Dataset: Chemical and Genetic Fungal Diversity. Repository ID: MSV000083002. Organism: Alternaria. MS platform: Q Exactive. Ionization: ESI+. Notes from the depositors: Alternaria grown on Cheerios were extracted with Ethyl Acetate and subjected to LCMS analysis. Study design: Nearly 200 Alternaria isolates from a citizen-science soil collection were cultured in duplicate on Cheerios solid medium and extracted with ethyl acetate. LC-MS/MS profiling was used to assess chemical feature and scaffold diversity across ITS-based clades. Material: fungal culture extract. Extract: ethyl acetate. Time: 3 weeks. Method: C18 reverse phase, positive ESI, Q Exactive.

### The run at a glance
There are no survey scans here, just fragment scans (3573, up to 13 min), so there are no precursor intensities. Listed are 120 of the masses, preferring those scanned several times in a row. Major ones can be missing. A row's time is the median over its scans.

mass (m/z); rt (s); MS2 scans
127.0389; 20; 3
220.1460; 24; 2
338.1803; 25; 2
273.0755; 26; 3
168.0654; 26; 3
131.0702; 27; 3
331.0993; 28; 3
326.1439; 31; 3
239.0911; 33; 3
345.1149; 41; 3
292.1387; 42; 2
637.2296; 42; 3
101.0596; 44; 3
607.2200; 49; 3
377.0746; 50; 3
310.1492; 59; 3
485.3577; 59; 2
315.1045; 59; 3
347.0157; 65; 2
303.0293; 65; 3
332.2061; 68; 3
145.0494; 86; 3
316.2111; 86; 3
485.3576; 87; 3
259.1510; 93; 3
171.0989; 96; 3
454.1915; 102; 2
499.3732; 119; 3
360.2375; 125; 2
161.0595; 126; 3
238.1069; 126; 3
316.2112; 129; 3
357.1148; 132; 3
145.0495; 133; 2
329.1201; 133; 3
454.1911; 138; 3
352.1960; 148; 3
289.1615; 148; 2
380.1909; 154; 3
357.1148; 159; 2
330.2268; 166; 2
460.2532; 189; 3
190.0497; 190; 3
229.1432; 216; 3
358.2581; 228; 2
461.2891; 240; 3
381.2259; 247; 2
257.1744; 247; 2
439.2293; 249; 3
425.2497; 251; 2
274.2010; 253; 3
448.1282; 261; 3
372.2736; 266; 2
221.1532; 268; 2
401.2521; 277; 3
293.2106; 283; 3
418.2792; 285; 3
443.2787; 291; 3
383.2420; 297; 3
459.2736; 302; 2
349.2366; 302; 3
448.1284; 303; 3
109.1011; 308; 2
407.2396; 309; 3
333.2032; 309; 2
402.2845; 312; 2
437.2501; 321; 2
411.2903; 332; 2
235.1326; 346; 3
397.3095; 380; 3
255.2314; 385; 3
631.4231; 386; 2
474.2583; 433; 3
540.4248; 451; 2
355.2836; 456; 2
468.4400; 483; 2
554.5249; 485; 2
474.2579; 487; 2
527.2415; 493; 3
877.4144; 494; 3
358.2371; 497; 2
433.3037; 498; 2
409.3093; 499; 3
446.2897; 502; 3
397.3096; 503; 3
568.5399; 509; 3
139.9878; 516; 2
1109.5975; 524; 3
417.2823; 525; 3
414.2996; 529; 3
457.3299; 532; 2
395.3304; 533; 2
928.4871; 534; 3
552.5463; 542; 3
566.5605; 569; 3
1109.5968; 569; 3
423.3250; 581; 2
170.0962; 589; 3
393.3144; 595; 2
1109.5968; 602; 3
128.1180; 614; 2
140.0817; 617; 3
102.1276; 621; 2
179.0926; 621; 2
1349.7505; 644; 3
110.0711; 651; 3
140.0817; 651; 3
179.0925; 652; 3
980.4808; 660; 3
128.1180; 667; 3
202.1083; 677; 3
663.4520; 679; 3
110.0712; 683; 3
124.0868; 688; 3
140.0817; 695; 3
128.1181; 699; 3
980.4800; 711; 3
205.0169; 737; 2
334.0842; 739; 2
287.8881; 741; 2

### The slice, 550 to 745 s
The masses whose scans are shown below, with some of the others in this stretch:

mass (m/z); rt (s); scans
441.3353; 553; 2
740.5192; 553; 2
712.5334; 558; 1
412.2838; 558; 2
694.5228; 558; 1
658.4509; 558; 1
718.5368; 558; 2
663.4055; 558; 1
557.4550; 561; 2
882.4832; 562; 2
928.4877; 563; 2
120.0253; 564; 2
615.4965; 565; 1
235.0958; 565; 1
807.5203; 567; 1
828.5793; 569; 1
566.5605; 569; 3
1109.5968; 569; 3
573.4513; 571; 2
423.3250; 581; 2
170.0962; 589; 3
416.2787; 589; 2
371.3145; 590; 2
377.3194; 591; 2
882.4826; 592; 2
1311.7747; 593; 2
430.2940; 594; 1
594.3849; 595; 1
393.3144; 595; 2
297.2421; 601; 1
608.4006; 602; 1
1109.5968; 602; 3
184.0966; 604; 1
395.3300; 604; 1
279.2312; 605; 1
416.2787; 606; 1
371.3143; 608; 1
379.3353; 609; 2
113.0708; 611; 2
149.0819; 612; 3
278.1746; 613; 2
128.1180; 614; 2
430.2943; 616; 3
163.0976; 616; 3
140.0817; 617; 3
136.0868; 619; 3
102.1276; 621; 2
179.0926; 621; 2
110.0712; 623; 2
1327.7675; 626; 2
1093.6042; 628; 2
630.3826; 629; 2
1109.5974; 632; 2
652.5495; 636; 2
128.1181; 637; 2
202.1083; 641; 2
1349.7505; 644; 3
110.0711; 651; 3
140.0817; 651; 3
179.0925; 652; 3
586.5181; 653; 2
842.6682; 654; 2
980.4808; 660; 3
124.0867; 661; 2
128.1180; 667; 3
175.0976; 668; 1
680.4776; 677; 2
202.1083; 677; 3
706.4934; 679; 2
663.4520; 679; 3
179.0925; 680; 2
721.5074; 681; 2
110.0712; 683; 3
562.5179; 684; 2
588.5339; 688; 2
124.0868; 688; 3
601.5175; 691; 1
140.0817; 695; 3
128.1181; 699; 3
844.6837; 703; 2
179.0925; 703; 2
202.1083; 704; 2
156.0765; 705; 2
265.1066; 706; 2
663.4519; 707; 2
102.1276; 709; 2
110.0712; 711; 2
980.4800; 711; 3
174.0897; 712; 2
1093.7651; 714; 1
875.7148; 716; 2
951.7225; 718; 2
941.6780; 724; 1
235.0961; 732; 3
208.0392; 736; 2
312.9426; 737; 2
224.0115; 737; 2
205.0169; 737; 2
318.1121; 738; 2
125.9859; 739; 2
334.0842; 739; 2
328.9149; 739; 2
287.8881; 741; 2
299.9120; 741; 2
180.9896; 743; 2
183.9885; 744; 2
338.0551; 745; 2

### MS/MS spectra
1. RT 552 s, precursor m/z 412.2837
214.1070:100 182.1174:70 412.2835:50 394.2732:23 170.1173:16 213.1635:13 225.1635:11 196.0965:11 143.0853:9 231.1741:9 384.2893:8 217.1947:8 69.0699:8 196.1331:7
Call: Ion formula C26H38NO3+; adduct and structure open. (p = 0.99). Likely class: Prenol lipids.
Peak formulas, by exact mass:
m/z 69.0699 C5H9+
m/z 143.0853 C11H11+
m/z 170.1173 C9H16NO2+
m/z 182.1174 C10H16NO2+
m/z 196.0965 C10H14NO3+
m/z 196.1331 C11H18NO2+
m/z 213.1635 C16H21+
m/z 217.1947 C16H25+
m/z 225.1635 C17H21+
m/z 231.1741 C16H23O+
m/z 384.2893 C25H38NO2+ (CO lost)
m/z 394.2732 C26H36NO2+ (H2O lost)
m/z 412.2835 precursor

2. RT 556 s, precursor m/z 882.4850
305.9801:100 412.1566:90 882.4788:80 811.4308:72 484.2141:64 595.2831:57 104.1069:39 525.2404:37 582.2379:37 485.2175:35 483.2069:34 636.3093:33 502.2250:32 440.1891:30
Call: Fragments with one fitting formula: 104.1069 C5H14NO+. Commonly read as 104.1069 (choline), though other structures fit. No formula scored well. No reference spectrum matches.

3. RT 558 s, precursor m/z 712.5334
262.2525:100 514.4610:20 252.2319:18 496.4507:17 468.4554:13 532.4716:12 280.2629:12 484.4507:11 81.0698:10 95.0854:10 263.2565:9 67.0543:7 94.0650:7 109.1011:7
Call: Probably HexCer 34:3;O3, C40H73NO9, as [M+H]+. (p = 0.86).
Peak formulas, by exact mass:
m/z 67.0543 C5H7+
m/z 81.0698 C6H9+
m/z 94.0650 C6H8N+
m/z 95.0854 C7H11+
m/z 109.1011 C8H13+
m/z 252.2319 C16H30NO+
m/z 262.2525 C18H32N+
m/z 280.2629 C18H34NO+
m/z 468.4554 C33H58N+
m/z 484.4507 C33H58NO+
m/z 514.4610 C34H60NO2+
m/z 532.4716 C34H62NO3+

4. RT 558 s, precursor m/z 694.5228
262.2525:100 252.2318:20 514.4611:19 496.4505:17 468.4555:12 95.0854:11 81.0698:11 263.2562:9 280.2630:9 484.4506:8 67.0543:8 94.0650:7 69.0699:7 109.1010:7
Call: Appears at about the same time as scan 3, and the two masses fit one molecule, C40H73NO9, as [M+H]+ there and [M+H-H2O]+ here. Going by this scan only: Tentatively the lipid HexCer 34:4;O2 (C40H71NO8, [M+H]+). (p = 0.64).
Peak formulas, by exact mass:
m/z 67.0543 C5H7+
m/z 69.0699 C5H9+
m/z 81.0698 C6H9+
m/z 94.0650 C6H8N+
m/z 95.0854 C7H11+
m/z 109.1010 C8H13+
m/z 252.2318 C16H30NO+
m/z 262.2525 C18H32N+
m/z 280.2630 C18H34NO+
m/z 468.4555 C33H58N+
m/z 484.4506 C33H58NO+
m/z 496.4505 C34H58NO+
m/z 514.4611 C34H60NO2+

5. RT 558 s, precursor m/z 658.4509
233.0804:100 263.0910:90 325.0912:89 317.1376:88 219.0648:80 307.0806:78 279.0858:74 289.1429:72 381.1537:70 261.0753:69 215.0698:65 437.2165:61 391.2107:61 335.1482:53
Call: Best ion formula, uncertain: C35H64NO10+. (p = 0.67).
Peak formulas, by exact mass:
m/z 215.0698 C13H11O3+
m/z 219.0648 C12H11O4+
m/z 233.0804 C13H13O4+
m/z 261.0753 C14H13O5+
m/z 263.0910 C14H15O5+
m/z 279.0858 C14H15O6+
m/z 289.1429 C17H21O4+
m/z 307.0806 C15H15O7+
m/z 317.1376 C18H21O5+
m/z 325.0912 C15H17O8+
m/z 335.1482 C18H23O6+

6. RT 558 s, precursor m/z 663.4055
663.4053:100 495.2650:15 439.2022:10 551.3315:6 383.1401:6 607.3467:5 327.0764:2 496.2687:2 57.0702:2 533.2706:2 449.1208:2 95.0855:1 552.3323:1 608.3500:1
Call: Fragments with one fitting formula: 95.0855 C7H11+, 57.0702 C4H9+. No formula scored well. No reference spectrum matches.

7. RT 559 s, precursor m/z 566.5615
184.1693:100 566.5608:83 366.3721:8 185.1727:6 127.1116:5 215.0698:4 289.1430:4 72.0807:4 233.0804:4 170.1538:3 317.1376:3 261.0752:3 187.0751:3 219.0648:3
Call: C35H72N3O2+; most likely C35H71N3O2 as [M+H]+. No structure assigned. (p = 0.86). Likely class: Fatty Acyls.
Peak formulas, by exact mass:
m/z 127.1116 C8H15O+
m/z 184.1693 C11H22NO+
m/z 366.3721 C24H48NO+
m/z 566.5608 precursor
Possible structures for C35H71N3O2 [M+H]+ (probability):
CCCCCCCCCCCCCCCCCCCC(=O)NCCCCNCCCNC(=O)CCCCCCC (in silico): 0.14
other: 0.86

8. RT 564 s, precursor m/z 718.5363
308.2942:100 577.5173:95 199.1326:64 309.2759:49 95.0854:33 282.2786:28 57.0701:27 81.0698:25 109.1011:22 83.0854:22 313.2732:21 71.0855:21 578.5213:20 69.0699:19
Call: phosphatidylethanolamine; PE 34:1; C39H76NO8P; [M+H]+. Sum composition; the individual chains are not resolved.
Peak formulas, by exact mass:
m/z 57.0701 C4H9+
m/z 69.0699 C5H9+
m/z 71.0855 C5H11+
m/z 81.0698 C6H9+
m/z 83.0854 C6H11+
m/z 95.0854 C7H11+
m/z 109.1011 C8H13+
m/z 199.1326 C11H19O3+
m/z 282.2786 C18H36NO+
m/z 308.2942 C20H38NO+
m/z 313.2732 C19H37O3+
m/z 577.5173 C37H69O4+

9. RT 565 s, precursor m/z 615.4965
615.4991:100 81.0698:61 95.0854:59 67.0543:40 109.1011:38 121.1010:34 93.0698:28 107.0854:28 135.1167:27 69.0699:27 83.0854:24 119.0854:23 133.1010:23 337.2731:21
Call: Ion formula C39H67O5+; adduct and structure open. (p = 0.99). Likely class: Glycerolipids.
Peak formulas, by exact mass:
m/z 67.0543 C5H7+
m/z 69.0699 C5H9+
m/z 81.0698 C6H9+
m/z 83.0854 C6H11+
m/z 93.0698 C7H9+
m/z 95.0854 C7H11+
m/z 107.0854 C8H11+
m/z 109.1011 C8H13+
m/z 119.0854 C9H11+
m/z 133.1010 C10H13+
m/z 135.1167 C10H15+
m/z 337.2731 C21H37O3+
m/z 615.4991 precursor

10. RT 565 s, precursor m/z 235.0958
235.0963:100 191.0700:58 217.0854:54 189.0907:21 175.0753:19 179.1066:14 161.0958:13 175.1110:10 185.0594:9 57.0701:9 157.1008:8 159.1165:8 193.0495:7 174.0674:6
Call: Ion formula C13H15O4+; adduct and structure open. (p = 1.00).
Peak formulas, by exact mass:
m/z 57.0701 C4H9+
m/z 157.1008 C12H13+ (CH2O4 lost)
m/z 161.0958 C11H13O+ (C2H2O3 lost)
m/z 174.0674 C11H10O2+•
m/z 175.0753 C11H11O2+ (C2H4O2 lost)
m/z 179.1066 C11H15O2+ (C2O2 lost)
m/z 185.0594 C12H9O2+
m/z 189.0907 C12H13O2+ (CH2O2 lost)
m/z 191.0700 C11H11O3+ (C2H4O lost)
m/z 193.0495 C10H9O4+ (C3H6 lost)
m/z 217.0854 C13H13O3+ (H2O lost)
m/z 235.0963 precursor

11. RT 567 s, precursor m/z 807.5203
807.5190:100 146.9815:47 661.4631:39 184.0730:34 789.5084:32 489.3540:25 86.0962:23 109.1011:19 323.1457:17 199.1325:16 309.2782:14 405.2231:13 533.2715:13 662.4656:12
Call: Precursor loses H2O to 789.5084, C6H10O4 to 661.4631. Fragments with one fitting formula: 109.1011 C8H13+, 86.0962 C5H12N+. No formula scored well. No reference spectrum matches.

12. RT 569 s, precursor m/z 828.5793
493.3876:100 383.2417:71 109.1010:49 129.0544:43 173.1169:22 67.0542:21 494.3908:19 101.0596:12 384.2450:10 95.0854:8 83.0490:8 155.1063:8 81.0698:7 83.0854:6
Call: Fragments with one fitting formula: 173.1169 C9H17O3+, 155.1063 C9H15O2+, 129.0544 C6H9O3+, 109.1010 C8H13+, 101.0596 C5H9O2+, 95.0854 C7H11+, 83.0854 C6H11+, 83.0490 C5H7O+, 81.0698 C6H9+, 67.0542 C5H7+. No formula scored well. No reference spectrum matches.

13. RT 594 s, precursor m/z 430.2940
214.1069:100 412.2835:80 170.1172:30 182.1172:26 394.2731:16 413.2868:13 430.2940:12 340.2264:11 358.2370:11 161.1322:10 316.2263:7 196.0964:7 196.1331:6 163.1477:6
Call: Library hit: CCC(C)c1c(O)c(C(=O)C2C3C(C)CC(C)CC3C=CC2C2(C)OC2C)c(O)n1C; C26H39NO4; [M+H]+. Stereochemistry is not determined.
Peak formulas, by exact mass:
m/z 161.1322 C12H17+
m/z 163.1477 C12H19+
m/z 170.1172 C9H16NO2+ (piece *c1c(O)c(C(C)CC)n(C)c1O)
m/z 182.1172 C10H16NO2+
m/z 196.0964 C10H14NO3+ (piece *C(=O)c1c(O)c(C(C)CC)n(C)c1O)
m/z 196.1331 C11H18NO2+
m/z 214.1069 C10H16NO4+
m/z 316.2263 C20H30NO2+
m/z 340.2264 C22H30NO2+ (C4H10O2 lost)
m/z 358.2370 C22H32NO3+ (piece *C1C=CC2CC(C)CC(C)C2C1C(=O)c1c(O)c(C(C)CC)n(C)c1O)
m/z 394.2731 C26H36NO2+ (2 H2O lost)
m/z 412.2835 C26H38NO3+ (H2O lost)
m/z 430.2940 precursor

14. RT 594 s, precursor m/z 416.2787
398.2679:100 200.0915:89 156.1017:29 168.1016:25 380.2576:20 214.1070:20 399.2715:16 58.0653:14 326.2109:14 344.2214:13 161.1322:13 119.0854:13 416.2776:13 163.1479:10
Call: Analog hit: a known compound | CCC(C)c1c(O)c(C(=O)C2C3C(C)CC(C)CC3C=CC2C2(C)OC2C)c(O)n1C | [M+H]+ | delta -14.0157 | -CH2. 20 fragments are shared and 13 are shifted. Formula C25H37NO4, [M+H]+. Most simply one CH2 fewer (demethylated form or lower homolog), position undetermined. The link is tentative.
Peak formulas, by exact mass:
m/z 119.0854 C9H11+
m/z 156.1017 C8H14NO2+
m/z 161.1322 C12H17+
m/z 163.1479 C12H19+
m/z 168.1016 C9H14NO2+
m/z 200.0915 C9H14NO4+
m/z 214.1070 C10H16NO4+
m/z 326.2109 C21H28NO2+ (C4H10O2 lost)
m/z 344.2214 C21H30NO3+ (C4H8O lost)
m/z 380.2576 C25H34NO2+ (2 H2O lost)
m/z 398.2679 C25H36NO3+ (H2O lost)
m/z 416.2776 precursor

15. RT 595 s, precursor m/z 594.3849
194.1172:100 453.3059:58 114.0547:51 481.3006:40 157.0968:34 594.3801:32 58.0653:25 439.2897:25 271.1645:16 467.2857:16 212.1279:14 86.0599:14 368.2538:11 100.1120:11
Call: C30H52N5O7+; most likely C30H51N5O7 as [M+H]+. No structure assigned. (p = 0.98). Likely class: Peptidomimetics.
Peak formulas, by exact mass:
m/z 58.0653 C3H8N+
m/z 86.0599 C4H8NO+
m/z 100.1120 C6H14N+
m/z 114.0547 C5H8NO2+
m/z 157.0968 C7H13N2O2+
m/z 194.1172 C11H16NO2+
m/z 212.1279 C11H18NO3+
m/z 271.1645 C13H23N2O4+
m/z 368.2538 C19H34N3O4+
m/z 439.2897 C22H39N4O5+
m/z 453.3059 C23H41N4O5+
m/z 467.2857 C23H39N4O6+
m/z 481.3006 C24H41N4O6+
m/z 594.3801 precursor

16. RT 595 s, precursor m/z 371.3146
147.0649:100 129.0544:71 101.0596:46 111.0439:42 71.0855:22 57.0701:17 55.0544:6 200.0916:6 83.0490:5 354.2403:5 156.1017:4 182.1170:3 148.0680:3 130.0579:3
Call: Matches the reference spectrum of Di(2-ethylhexyl) adipate. Formula C22H42O4, ion [M+H]+, structure CCCCC(CC)COC(=O)CCCCC(=O)OCC(CC)CCCC. Regioisomers cannot be ruled out by MS2. Belongs to Lipids and lipid-like molecules > Fatty Acyls.
Peak formulas, by exact mass:
m/z 55.0544 C4H7+
m/z 57.0701 C4H9+ (piece *CCCC)
m/z 71.0855 C5H11+
m/z 101.0596 C5H9O2+
m/z 111.0439 C6H7O2+
m/z 129.0544 C6H9O3+
m/z 147.0649 C6H11O4+

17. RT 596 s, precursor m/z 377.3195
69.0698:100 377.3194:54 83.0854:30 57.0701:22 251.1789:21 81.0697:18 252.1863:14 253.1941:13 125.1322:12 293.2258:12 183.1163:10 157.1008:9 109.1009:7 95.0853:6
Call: Ion formula C28H41+; adduct and structure open. (p = 1.00). Likely class: Steroids and steroid derivatives.
Peak formulas, by exact mass:
m/z 57.0701 C4H9+
m/z 69.0698 C5H9+
m/z 81.0697 C6H9+
m/z 83.0854 C6H11+
m/z 95.0853 C7H11+
m/z 109.1009 C8H13+
m/z 125.1322 C9H17+
m/z 157.1008 C12H13+
m/z 183.1163 C14H15+
m/z 251.1789 C19H23+
m/z 252.1863 C19H24+•
m/z 253.1941 C19H25+
m/z 293.2258 C22H29+ (C6H12 lost)
m/z 377.3194 precursor

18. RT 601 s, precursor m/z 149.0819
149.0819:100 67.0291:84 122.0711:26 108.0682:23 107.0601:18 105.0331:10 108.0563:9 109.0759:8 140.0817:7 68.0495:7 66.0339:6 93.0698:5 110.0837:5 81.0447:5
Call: Ion formula C7H9N4+; adduct and structure open. (p = 1.00).
Peak formulas, by exact mass:
m/z 66.0339 C4H4N+ (C3H5N3 lost)
m/z 67.0291 C3H3N2+ (C4H6N2 lost)
m/z 68.0495 C4H6N+ (C3H3N3 lost)
m/z 81.0447 C4H5N2+ (C3H4N2 lost)
m/z 107.0601 C6H7N2+ (CH2N2 lost)
m/z 108.0563 C5H6N3+ (C2H3N lost)
m/z 108.0682 C6H8N2+•
m/z 109.0759 C6H9N2+ (CN2 lost)
m/z 122.0711 C6H8N3+ (HCN lost)
m/z 149.0819 precursor

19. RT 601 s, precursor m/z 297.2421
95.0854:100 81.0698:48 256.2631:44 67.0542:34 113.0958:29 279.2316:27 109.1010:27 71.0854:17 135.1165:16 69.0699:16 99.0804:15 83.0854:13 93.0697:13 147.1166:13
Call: Ion formula C18H33O3+; adduct and structure open. (p = 1.00).
Peak formulas, by exact mass:
m/z 67.0542 C5H7+
m/z 69.0699 C5H9+
m/z 71.0854 C5H11+
m/z 81.0698 C6H9+
m/z 83.0854 C6H11+
m/z 93.0697 C7H9+
m/z 95.0854 C7H11+
m/z 99.0804 C6H11O+
m/z 109.1010 C8H13+
m/z 113.0958 C7H13O+
m/z 135.1165 C10H15+
m/z 147.1166 C11H15+
m/z 279.2316 C18H31O2+ (H2O lost)

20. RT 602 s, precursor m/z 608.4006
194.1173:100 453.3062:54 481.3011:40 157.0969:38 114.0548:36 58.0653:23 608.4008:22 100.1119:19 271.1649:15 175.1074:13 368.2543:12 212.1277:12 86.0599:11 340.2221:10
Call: C31H54N5O7+; most likely C31H53N5O7 as [M+H]+. No structure assigned. (p = 1.00). Likely class: Peptidomimetics.
Peak formulas, by exact mass:
m/z 58.0653 C3H8N+
m/z 86.0599 C4H8NO+
m/z 100.1119 C6H14N+
m/z 114.0548 C5H8NO2+
m/z 157.0969 C7H13N2O2+
m/z 175.1074 C7H15N2O3+
m/z 194.1173 C11H16NO2+
m/z 212.1277 C11H18NO3+
m/z 271.1649 C13H23N2O4+
m/z 340.2221 C17H30N3O4+
m/z 368.2543 C19H34N3O4+
m/z 453.3062 C23H41N4O5+
m/z 481.3011 C24H41N4O6+
m/z 608.4008 precursor
Possible structures for C31H53N5O7 [M+H]+ (probability):
CCC(C)C1NC(=O)C2CCCN2C(=O)C(C(C)CC)OC(=O)CCNC(=O)C(C)N(C)C(=O)C(C(C)CC)N(C)C1=O: 0.07
CCC(C)C1N=C(O)C2CCCN2C(=O)C(CC(C)C)OC(=O)CCN=C(O)C(C)N(C)C(=O)C(C(C)CC)N(C)C1=O: 0.06
other: 0.87

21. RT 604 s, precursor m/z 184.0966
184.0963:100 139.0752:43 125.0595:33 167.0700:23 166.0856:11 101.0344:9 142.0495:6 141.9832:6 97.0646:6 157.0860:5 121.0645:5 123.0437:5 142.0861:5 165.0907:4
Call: C9H14NO3+; most likely C9H13NO3 as [M+H]+. No structure assigned. (p = 0.90).
Peak formulas, by exact mass:
m/z 97.0646 C6H9O+ (C3H5NO2 lost)
m/z 121.0645 C8H9O+ (CH5NO2 lost)
m/z 123.0437 C7H7O2+ (C2H7NO lost)
m/z 125.0595 C7H9O2+ (C2H5NO lost)
m/z 139.0752 C8H11O2+ (CH3NO lost)
m/z 142.0495 C6H8NO3+ (C3H6 lost)
m/z 142.0861 C7H12NO2+ (C2H2O lost)
m/z 157.0860 C8H13O3+ (HCN lost)
m/z 166.0856 C9H12NO2+ (H2O lost)
m/z 167.0700 C9H11O3+ (NH3 lost)
m/z 184.0963 precursor
Possible structures for C9H13NO3 [M+H]+ (probability):
3-Aipta, CC(=O)C1=C(O)C(C(C)C)NC1=O: 0.15
other: 0.85

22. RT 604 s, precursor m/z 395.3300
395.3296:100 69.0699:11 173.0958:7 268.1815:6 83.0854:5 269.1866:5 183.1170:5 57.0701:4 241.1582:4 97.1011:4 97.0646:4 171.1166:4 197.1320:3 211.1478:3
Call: Best ion formula, uncertain: C28H43O+. (p = 0.78). Likely class: Steroids and steroid derivatives.
Peak formulas, by exact mass:
m/z 57.0701 C4H9+
m/z 69.0699 C5H9+
m/z 83.0854 C6H11+
m/z 97.0646 C6H9O+
m/z 97.1011 C7H13+
m/z 171.1166 C13H15+
m/z 173.0958 C12H13O+
m/z 183.1170 C14H15+
m/z 197.1320 C15H17+
m/z 211.1478 C16H19+
m/z 241.1582 C17H21O+
m/z 268.1815 C19H24O+•
m/z 395.3296 precursor

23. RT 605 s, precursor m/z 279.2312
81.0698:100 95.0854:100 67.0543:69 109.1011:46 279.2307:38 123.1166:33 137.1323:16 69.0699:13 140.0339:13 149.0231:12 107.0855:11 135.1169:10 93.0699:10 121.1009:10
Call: Ion formula C18H31O2+; adduct and structure open. (p = 1.00). Likely class: Fatty Acyls.
Peak formulas, by exact mass:
m/z 67.0543 C5H7+
m/z 69.0699 C5H9+
m/z 81.0698 C6H9+
m/z 93.0699 C7H9+
m/z 95.0854 C7H11+
m/z 107.0855 C8H11+
m/z 109.1011 C8H13+
m/z 123.1166 C9H15+
m/z 135.1169 C10H15+
m/z 137.1323 C10H17+
m/z 279.2307 precursor

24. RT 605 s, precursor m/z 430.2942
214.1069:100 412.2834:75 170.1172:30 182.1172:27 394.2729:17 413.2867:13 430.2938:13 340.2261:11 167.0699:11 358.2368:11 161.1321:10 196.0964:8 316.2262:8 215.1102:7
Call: C26H39NO4, [M+H]+, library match (level 2). SMILES CCC(C)c1c(O)c(C(=O)C2C3C(C)CC(C)CC3C=CC2C2(C)OC2C)c(O)n1C No standard was run, so an isomer is possible.
Peak formulas, by exact mass:
m/z 161.1321 C12H17+
m/z 170.1172 C9H16NO2+ (piece *c1c(O)c(C(C)CC)n(C)c1O)
m/z 182.1172 C10H16NO2+
m/z 196.0964 C10H14NO3+ (piece *C(=O)c1c(O)c(C(C)CC)n(C)c1O)
m/z 214.1069 C10H16NO4+
m/z 316.2262 C20H30NO2+
m/z 340.2261 C22H30NO2+ (C4H10O2 lost)
m/z 358.2368 C22H32NO3+ (piece *C1C=CC2CC(C)CC(C)C2C1C(=O)c1c(O)c(C(C)CC)n(C)c1O)
m/z 394.2729 C26H36NO2+ (2 H2O lost)
m/z 412.2834 C26H38NO3+ (H2O lost)
m/z 430.2938 precursor

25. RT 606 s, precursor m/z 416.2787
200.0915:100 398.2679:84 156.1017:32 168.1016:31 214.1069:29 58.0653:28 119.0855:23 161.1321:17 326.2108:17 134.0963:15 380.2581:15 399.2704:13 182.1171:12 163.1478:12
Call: Level 3: related to the [M+H]+ ion of a known compound, CCC(C)c1c(O)c(C(=O)C2C3C(C)CC(C)CC3C=CC2C2(C)OC2C)c(O)n1C, with -CH2 (-14.0157 Da). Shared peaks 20, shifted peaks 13. So [M+H]+ of C25H37NO4. Reads as one CH2 fewer (demethylated form or lower homolog). Treat the relationship as a lead only.
Peak formulas, by exact mass:
m/z 119.0855 C9H11+
m/z 156.1017 C8H14NO2+
m/z 161.1321 C12H17+
m/z 163.1478 C12H19+
m/z 168.1016 C9H14NO2+
m/z 182.1171 C10H16NO2+
m/z 200.0915 C9H14NO4+
m/z 214.1069 C10H16NO4+
m/z 326.2108 C21H28NO2+ (C4H10O2 lost)
m/z 380.2581 C25H34NO2+ (2 H2O lost)
m/z 398.2679 C25H36NO3+ (H2O lost)

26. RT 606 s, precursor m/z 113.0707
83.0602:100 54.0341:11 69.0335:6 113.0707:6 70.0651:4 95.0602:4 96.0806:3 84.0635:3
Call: Ion formula C5H9N2O+; adduct and structure open. (p = 1.00).
Peak formulas, by exact mass:
m/z 54.0341 C3H4N+ (C2H5NO lost)
m/z 69.0335 C4H5O+ (CH4N2 lost)
m/z 83.0602 C4H7N2+ (CH2O lost)
m/z 113.0707 precursor
Possible structures for C5H8N2O [M+H]+ (probability):
2H-pyrimidin-1-ylmethanol, OCN1C=CC=NC1: 0.24
N#CCCN1COC1 (in silico): 0.03
other: 0.73

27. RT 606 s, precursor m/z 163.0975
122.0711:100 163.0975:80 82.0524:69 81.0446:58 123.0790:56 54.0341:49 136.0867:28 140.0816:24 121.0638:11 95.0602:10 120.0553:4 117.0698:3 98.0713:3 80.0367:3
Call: Ion formula C8H11N4+; adduct and structure open. (p = 1.00).
Peak formulas, by exact mass:
m/z 54.0341 C3H4N+
m/z 81.0446 C4H5N2+ (C4H6N2 lost)
m/z 95.0602 C5H7N2+ (C3H4N2 lost)
m/z 121.0638 C6H7N3+•
m/z 122.0711 C6H8N3+ (C2H3N lost)
m/z 123.0790 C6H9N3+•
m/z 136.0867 C7H10N3+ (HCN lost)
m/z 163.0975 precursor

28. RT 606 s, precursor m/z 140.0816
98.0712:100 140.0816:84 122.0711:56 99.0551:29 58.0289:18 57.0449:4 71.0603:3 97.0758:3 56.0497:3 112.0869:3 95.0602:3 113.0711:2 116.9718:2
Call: Ion formula C6H10N3O+; adduct and structure open. (p = 0.99).
Peak formulas, by exact mass:
m/z 58.0289 C2H4NO+ (C4H6N2 lost)
m/z 98.0712 C4H8N3+ (C2H2O lost)
m/z 99.0551 C4H7N2O+ (C2H3N lost)
m/z 122.0711 C6H8N3+ (H2O lost)
m/z 140.0816 precursor

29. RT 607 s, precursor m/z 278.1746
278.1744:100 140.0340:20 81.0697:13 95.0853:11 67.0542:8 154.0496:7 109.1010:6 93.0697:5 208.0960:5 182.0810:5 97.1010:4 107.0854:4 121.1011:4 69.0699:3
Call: C16H24NO3+; most likely C16H23NO3 as [M+H]+. No structure assigned. (p = 0.99).
Peak formulas, by exact mass:
m/z 67.0542 C5H7+
m/z 69.0699 C5H9+
m/z 81.0697 C6H9+
m/z 93.0697 C7H9+
m/z 95.0853 C7H11+
m/z 97.1010 C7H13+
m/z 107.0854 C8H11+
m/z 109.1010 C8H13+
m/z 140.0340 C6H6NO3+
m/z 154.0496 C7H8NO3+
m/z 182.0810 C9H12NO3+ (C7H12 lost)
m/z 208.0960 C11H14NO3+ (C5H10 lost)
m/z 278.1744 precursor
Possible structures for C16H23NO3 [M+H]+ (probability):
Cordypyridone B, C=CC1(C)CC(C)CC(C)C1c1c(O)ccn(O)c1=O: 0.18
CC1CC(C)C2c3c(ccn(O)c3=O)OC(C)C2(C)C1: 0.08
Asperpyridone A, COn1ccc2c(c1=O)C1C(C)CC(C)CC1C(C)O2: 0.04
Hypocrellutin A, CC1CC(C)C2c3c(ccn(O)c3=O)OC(C)(C1)C2C: 0.04
Methyl pyridoxatin, C=CC1CC(C)CC(C)C1c1c(O)ccn(OC)c1=O: 0.03
other: 0.63

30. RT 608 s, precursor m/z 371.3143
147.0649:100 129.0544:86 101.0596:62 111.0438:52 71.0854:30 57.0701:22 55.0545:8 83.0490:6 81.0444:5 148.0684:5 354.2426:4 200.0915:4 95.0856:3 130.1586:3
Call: Level 2: Di(2-ethylhexyl) adipate | C22H42O4 | [M+H]+ | CCCCC(CC)COC(=O)CCCCC(=O)OCC(CC)CCCC No standard was run, so an isomer is possible. Belongs to Fatty Acyls.
Peak formulas, by exact mass:
m/z 55.0545 C4H7+
m/z 57.0701 C4H9+ (piece *CCCC)
m/z 71.0854 C5H11+
m/z 83.0490 C5H7O+
m/z 101.0596 C5H9O2+
m/z 111.0438 C6H7O2+
m/z 129.0544 C6H9O3+
m/z 147.0649 C6H11O4+

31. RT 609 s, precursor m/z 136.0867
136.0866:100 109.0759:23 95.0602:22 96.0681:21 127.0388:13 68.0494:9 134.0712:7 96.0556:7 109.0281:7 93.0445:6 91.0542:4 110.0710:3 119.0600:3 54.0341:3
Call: Ion formula C7H10N3+; adduct and structure open. (p = 1.00).
Peak formulas, by exact mass:
m/z 54.0341 C3H4N+ (C4H6N2 lost)
m/z 68.0494 C4H6N+ (C3H4N2 lost)
m/z 93.0445 C5H5N2+ (C2H5N lost)
m/z 95.0602 C5H7N2+ (C2H3N lost)
m/z 96.0556 C4H6N3+ (C3H4 lost)
m/z 109.0759 C6H9N2+ (HCN lost)
m/z 110.0710 C5H8N3+ (C2H2 lost)
m/z 119.0600 C7H7N2+ (NH3 lost)
m/z 136.0866 precursor

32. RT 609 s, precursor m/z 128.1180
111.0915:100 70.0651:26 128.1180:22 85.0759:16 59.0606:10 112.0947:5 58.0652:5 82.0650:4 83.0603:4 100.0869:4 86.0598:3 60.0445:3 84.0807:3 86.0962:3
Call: Ion formula C6H14N3+; adduct and structure open. (p = 1.00).
Peak formulas, by exact mass:
m/z 58.0652 C3H8N+ (C3H6N2 lost)
m/z 59.0606 C2H7N2+ (C4H7N lost)
m/z 70.0651 C4H8N+ (C2H6N2 lost)
m/z 82.0650 C5H8N+ (CH6N2 lost)
m/z 85.0759 C4H9N2+ (C2H5N lost)
m/z 111.0915 C6H11N2+ (NH3 lost)
m/z 128.1180 precursor
Possible structures for C6H13N3 [M+H]+ (probability):
2-(2-methyl-4,5-dihydroimidazol-1-yl)ethanamine, CC1=NCCN1CCN: 0.10
other: 0.90

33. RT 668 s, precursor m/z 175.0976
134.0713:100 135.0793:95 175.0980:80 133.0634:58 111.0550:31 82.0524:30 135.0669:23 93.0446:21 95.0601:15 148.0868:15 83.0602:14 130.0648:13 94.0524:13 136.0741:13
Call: Ion formula C9H11N4+; adduct and structure open. (p = 0.99).
Peak formulas, by exact mass:
m/z 83.0602 C4H7N2+ (C5H4N2 lost)
m/z 93.0446 C5H5N2+ (C4H6N2 lost)
m/z 94.0524 C5H6N2+•
m/z 95.0601 C5H7N2+ (C4H4N2 lost)
m/z 133.0634 C7H7N3+•
m/z 134.0713 C7H8N3+ (C2H3N lost)
m/z 135.0669 C6H7N4+ (C3H4 lost)
m/z 135.0793 C7H9N3+•
m/z 136.0741 C6H8N4+•
m/z 148.0868 C8H10N3+ (HCN lost)
m/z 175.0980 precursor

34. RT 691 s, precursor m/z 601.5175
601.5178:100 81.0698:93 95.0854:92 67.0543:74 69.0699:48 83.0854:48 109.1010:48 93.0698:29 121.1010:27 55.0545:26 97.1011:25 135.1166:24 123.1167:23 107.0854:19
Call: C39H69O4+; most likely C39H70O5 as [M+H-H2O]+. No structure assigned. (p = 0.91). Likely class: Glycerolipids.
Peak formulas, by exact mass:
m/z 55.0545 C4H7+
m/z 67.0543 C5H7+
m/z 69.0699 C5H9+
m/z 81.0698 C6H9+
m/z 83.0854 C6H11+
m/z 93.0698 C7H9+
m/z 95.0854 C7H11+
m/z 97.1011 C7H13+
m/z 107.0854 C8H11+
m/z 109.1010 C8H13+
m/z 123.1167 C9H15+
m/z 135.1166 C10H15+
m/z 601.5178 precursor

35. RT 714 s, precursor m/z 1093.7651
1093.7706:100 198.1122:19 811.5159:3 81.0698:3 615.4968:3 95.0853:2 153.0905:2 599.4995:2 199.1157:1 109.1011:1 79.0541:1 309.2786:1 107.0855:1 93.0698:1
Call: Fragments with one fitting formula: 109.1011 C8H13+, 107.0855 C8H11+, 95.0853 C7H11+, 93.0698 C7H9+, 81.0698 C6H9+, 79.0541 C6H7+. No formula scored well. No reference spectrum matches.

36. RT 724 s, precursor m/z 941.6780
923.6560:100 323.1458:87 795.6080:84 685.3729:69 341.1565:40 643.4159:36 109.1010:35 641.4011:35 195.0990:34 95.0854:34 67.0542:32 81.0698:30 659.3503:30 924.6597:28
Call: Fragments with one fitting formula: 109.1010 C8H13+, 95.0854 C7H11+, 81.0698 C6H9+, 67.0542 C5H7+. No formula scored well. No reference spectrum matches.

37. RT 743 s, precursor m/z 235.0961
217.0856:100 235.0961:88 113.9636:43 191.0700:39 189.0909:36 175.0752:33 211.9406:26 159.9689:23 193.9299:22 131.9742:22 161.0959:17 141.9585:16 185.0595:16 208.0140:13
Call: Ion formula C13H15O4+; adduct and structure open. (p = 1.00).
Peak formulas, by exact mass:
m/z 161.0959 C11H13O+ (C2H2O3 lost)
m/z 175.0752 C11H11O2+ (C2H4O2 lost)
m/z 185.0595 C12H9O2+
m/z 189.0909 C12H13O2+ (CH2O2 lost)
m/z 191.0700 C11H11O3+ (C2H4O lost)
m/z 217.0856 C13H13O3+ (H2O lost)
m/z 235.0961 precursor

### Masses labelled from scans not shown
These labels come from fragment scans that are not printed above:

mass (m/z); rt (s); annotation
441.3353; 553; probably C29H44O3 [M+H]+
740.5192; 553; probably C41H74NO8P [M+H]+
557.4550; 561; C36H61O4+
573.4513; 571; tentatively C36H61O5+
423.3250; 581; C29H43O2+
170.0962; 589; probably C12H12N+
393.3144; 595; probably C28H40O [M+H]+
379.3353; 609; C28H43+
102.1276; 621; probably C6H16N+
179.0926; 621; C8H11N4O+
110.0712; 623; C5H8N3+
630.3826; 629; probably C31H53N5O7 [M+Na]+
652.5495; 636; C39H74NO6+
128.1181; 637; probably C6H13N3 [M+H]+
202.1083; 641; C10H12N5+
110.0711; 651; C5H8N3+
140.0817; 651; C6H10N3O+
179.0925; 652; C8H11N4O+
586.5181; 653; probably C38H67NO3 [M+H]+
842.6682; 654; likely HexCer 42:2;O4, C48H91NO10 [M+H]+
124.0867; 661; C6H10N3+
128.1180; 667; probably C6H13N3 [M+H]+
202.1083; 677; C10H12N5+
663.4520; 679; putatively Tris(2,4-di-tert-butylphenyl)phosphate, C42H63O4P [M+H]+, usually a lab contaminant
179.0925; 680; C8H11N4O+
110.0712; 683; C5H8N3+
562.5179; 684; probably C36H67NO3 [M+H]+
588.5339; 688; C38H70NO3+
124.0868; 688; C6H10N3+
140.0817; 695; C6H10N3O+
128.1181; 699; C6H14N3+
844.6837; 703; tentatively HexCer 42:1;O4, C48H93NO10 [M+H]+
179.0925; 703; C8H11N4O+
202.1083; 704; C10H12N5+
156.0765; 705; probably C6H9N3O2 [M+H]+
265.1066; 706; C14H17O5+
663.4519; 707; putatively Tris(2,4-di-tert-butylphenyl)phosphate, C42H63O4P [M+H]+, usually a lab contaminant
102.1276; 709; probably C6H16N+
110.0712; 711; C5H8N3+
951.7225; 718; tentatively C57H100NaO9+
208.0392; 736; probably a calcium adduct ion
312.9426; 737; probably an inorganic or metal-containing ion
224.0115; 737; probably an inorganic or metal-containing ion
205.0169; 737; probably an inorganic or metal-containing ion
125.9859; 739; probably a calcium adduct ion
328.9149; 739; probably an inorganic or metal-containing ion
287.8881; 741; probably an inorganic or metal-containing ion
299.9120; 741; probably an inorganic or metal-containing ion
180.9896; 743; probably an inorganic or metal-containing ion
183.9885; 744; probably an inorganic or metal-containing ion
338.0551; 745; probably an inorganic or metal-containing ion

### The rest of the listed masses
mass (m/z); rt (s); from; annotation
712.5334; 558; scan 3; likely HexCer 34:3;O3, C40H73NO9 [M+H]+
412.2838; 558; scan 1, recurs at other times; C26H38NO3+ (perhaps background, or a peak's tail)
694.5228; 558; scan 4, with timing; tentatively HexCer 34:4;O2, C40H71NO8 [M+H]+, though it may just be [M+H-H2O]+ of the molecule that gives 712.5334 (likely HexCer 34:3;O3)
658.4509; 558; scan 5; tentatively C35H64NO10+
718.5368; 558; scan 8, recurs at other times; PE 34:1, C39H76NO8P [M+H]+ (perhaps background, or a peak's tail)
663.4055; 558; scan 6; unknown
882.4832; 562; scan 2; unknown
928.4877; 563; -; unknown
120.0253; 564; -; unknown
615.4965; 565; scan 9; C39H67O5+
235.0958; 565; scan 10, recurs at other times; C13H15O4+ (perhaps background, or a peak's tail)
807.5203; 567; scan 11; unknown
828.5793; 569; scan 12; unknown
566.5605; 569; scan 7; probably C35H71N3O2 [M+H]+
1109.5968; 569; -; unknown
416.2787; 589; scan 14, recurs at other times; probably C25H37NO4 [M+H]+ (perhaps background, or a peak's tail)
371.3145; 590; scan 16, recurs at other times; putatively Di(2-ethylhexyl) adipate, C22H42O4 [M+H]+, usually a lab contaminant (perhaps background, or a peak's tail)
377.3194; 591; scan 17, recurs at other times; C28H41+ (perhaps background, or a peak's tail)
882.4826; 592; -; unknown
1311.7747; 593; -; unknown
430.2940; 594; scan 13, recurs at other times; putatively CCC(C)c1c(O)c(C(=O)C2C3C(C)CC(C)CC3C=CC2C2(C)OC2C)c(O)n1C, C26H39NO4 [M+H]+ (perhaps background, or a peak's tail)
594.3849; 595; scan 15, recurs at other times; probably C30H51N5O7 [M+H]+ (perhaps background, or a peak's tail)
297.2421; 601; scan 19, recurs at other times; C18H33O3+ (perhaps background, or a peak's tail)
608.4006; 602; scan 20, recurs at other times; probably C31H53N5O7 [M+H]+ (perhaps background, or a peak's tail)
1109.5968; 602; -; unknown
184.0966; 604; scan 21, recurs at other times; probably C9H13NO3 [M+H]+ (perhaps background, or a peak's tail)
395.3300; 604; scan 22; tentatively C28H43O+
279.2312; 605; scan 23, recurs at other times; C18H31O2+ (perhaps background, or a peak's tail)
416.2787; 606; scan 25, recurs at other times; probably C25H37NO4 [M+H]+ (perhaps background, or a peak's tail)
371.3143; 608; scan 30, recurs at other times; putatively Di(2-ethylhexyl) adipate, C22H42O4 [M+H]+, usually a lab contaminant (perhaps background, or a peak's tail)
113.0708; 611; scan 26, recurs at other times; C5H9N2O+ (perhaps background, or a peak's tail)
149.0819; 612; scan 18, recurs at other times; C7H9N4+ (perhaps background, or a peak's tail)
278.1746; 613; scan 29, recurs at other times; probably C16H23NO3 [M+H]+ (perhaps background, or a peak's tail)
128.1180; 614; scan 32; C6H14N3+
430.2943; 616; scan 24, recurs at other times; putatively CCC(C)c1c(O)c(C(=O)C2C3C(C)CC(C)CC3C=CC2C2(C)OC2C)c(O)n1C, C26H39NO4 [M+H]+ (perhaps background, or a peak's tail)
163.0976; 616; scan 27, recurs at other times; C8H11N4+ (perhaps background, or a peak's tail)
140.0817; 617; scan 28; C6H10N3O+
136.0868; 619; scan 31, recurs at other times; C7H10N3+ (perhaps background, or a peak's tail)
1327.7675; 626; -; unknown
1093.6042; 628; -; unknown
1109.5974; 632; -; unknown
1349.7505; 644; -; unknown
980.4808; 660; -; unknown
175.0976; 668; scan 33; C9H11N4+
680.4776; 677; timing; probably [M+NH4]+ of the molecule that gives 663.4520 (putatively Tris(2,4-di-tert-butylphenyl)phosphate), usually a lab contaminant
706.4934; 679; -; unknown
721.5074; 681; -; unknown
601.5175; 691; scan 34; probably C39H70O5 [M+H-H2O]+
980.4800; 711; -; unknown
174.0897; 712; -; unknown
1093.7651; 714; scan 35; unknown
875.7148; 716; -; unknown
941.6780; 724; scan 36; unknown
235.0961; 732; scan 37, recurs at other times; C13H15O4+ (perhaps background, or a peak's tail)
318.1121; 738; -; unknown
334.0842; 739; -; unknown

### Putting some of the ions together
- At 679 s, 2 masses probably come from one molecule, putatively Tris(2,4-di-tert-butylphenyl)phosphate (C42H63O4P), usually a lab contaminant: 663.4520 [M+H]+ and 680.4776 [M+NH4]+.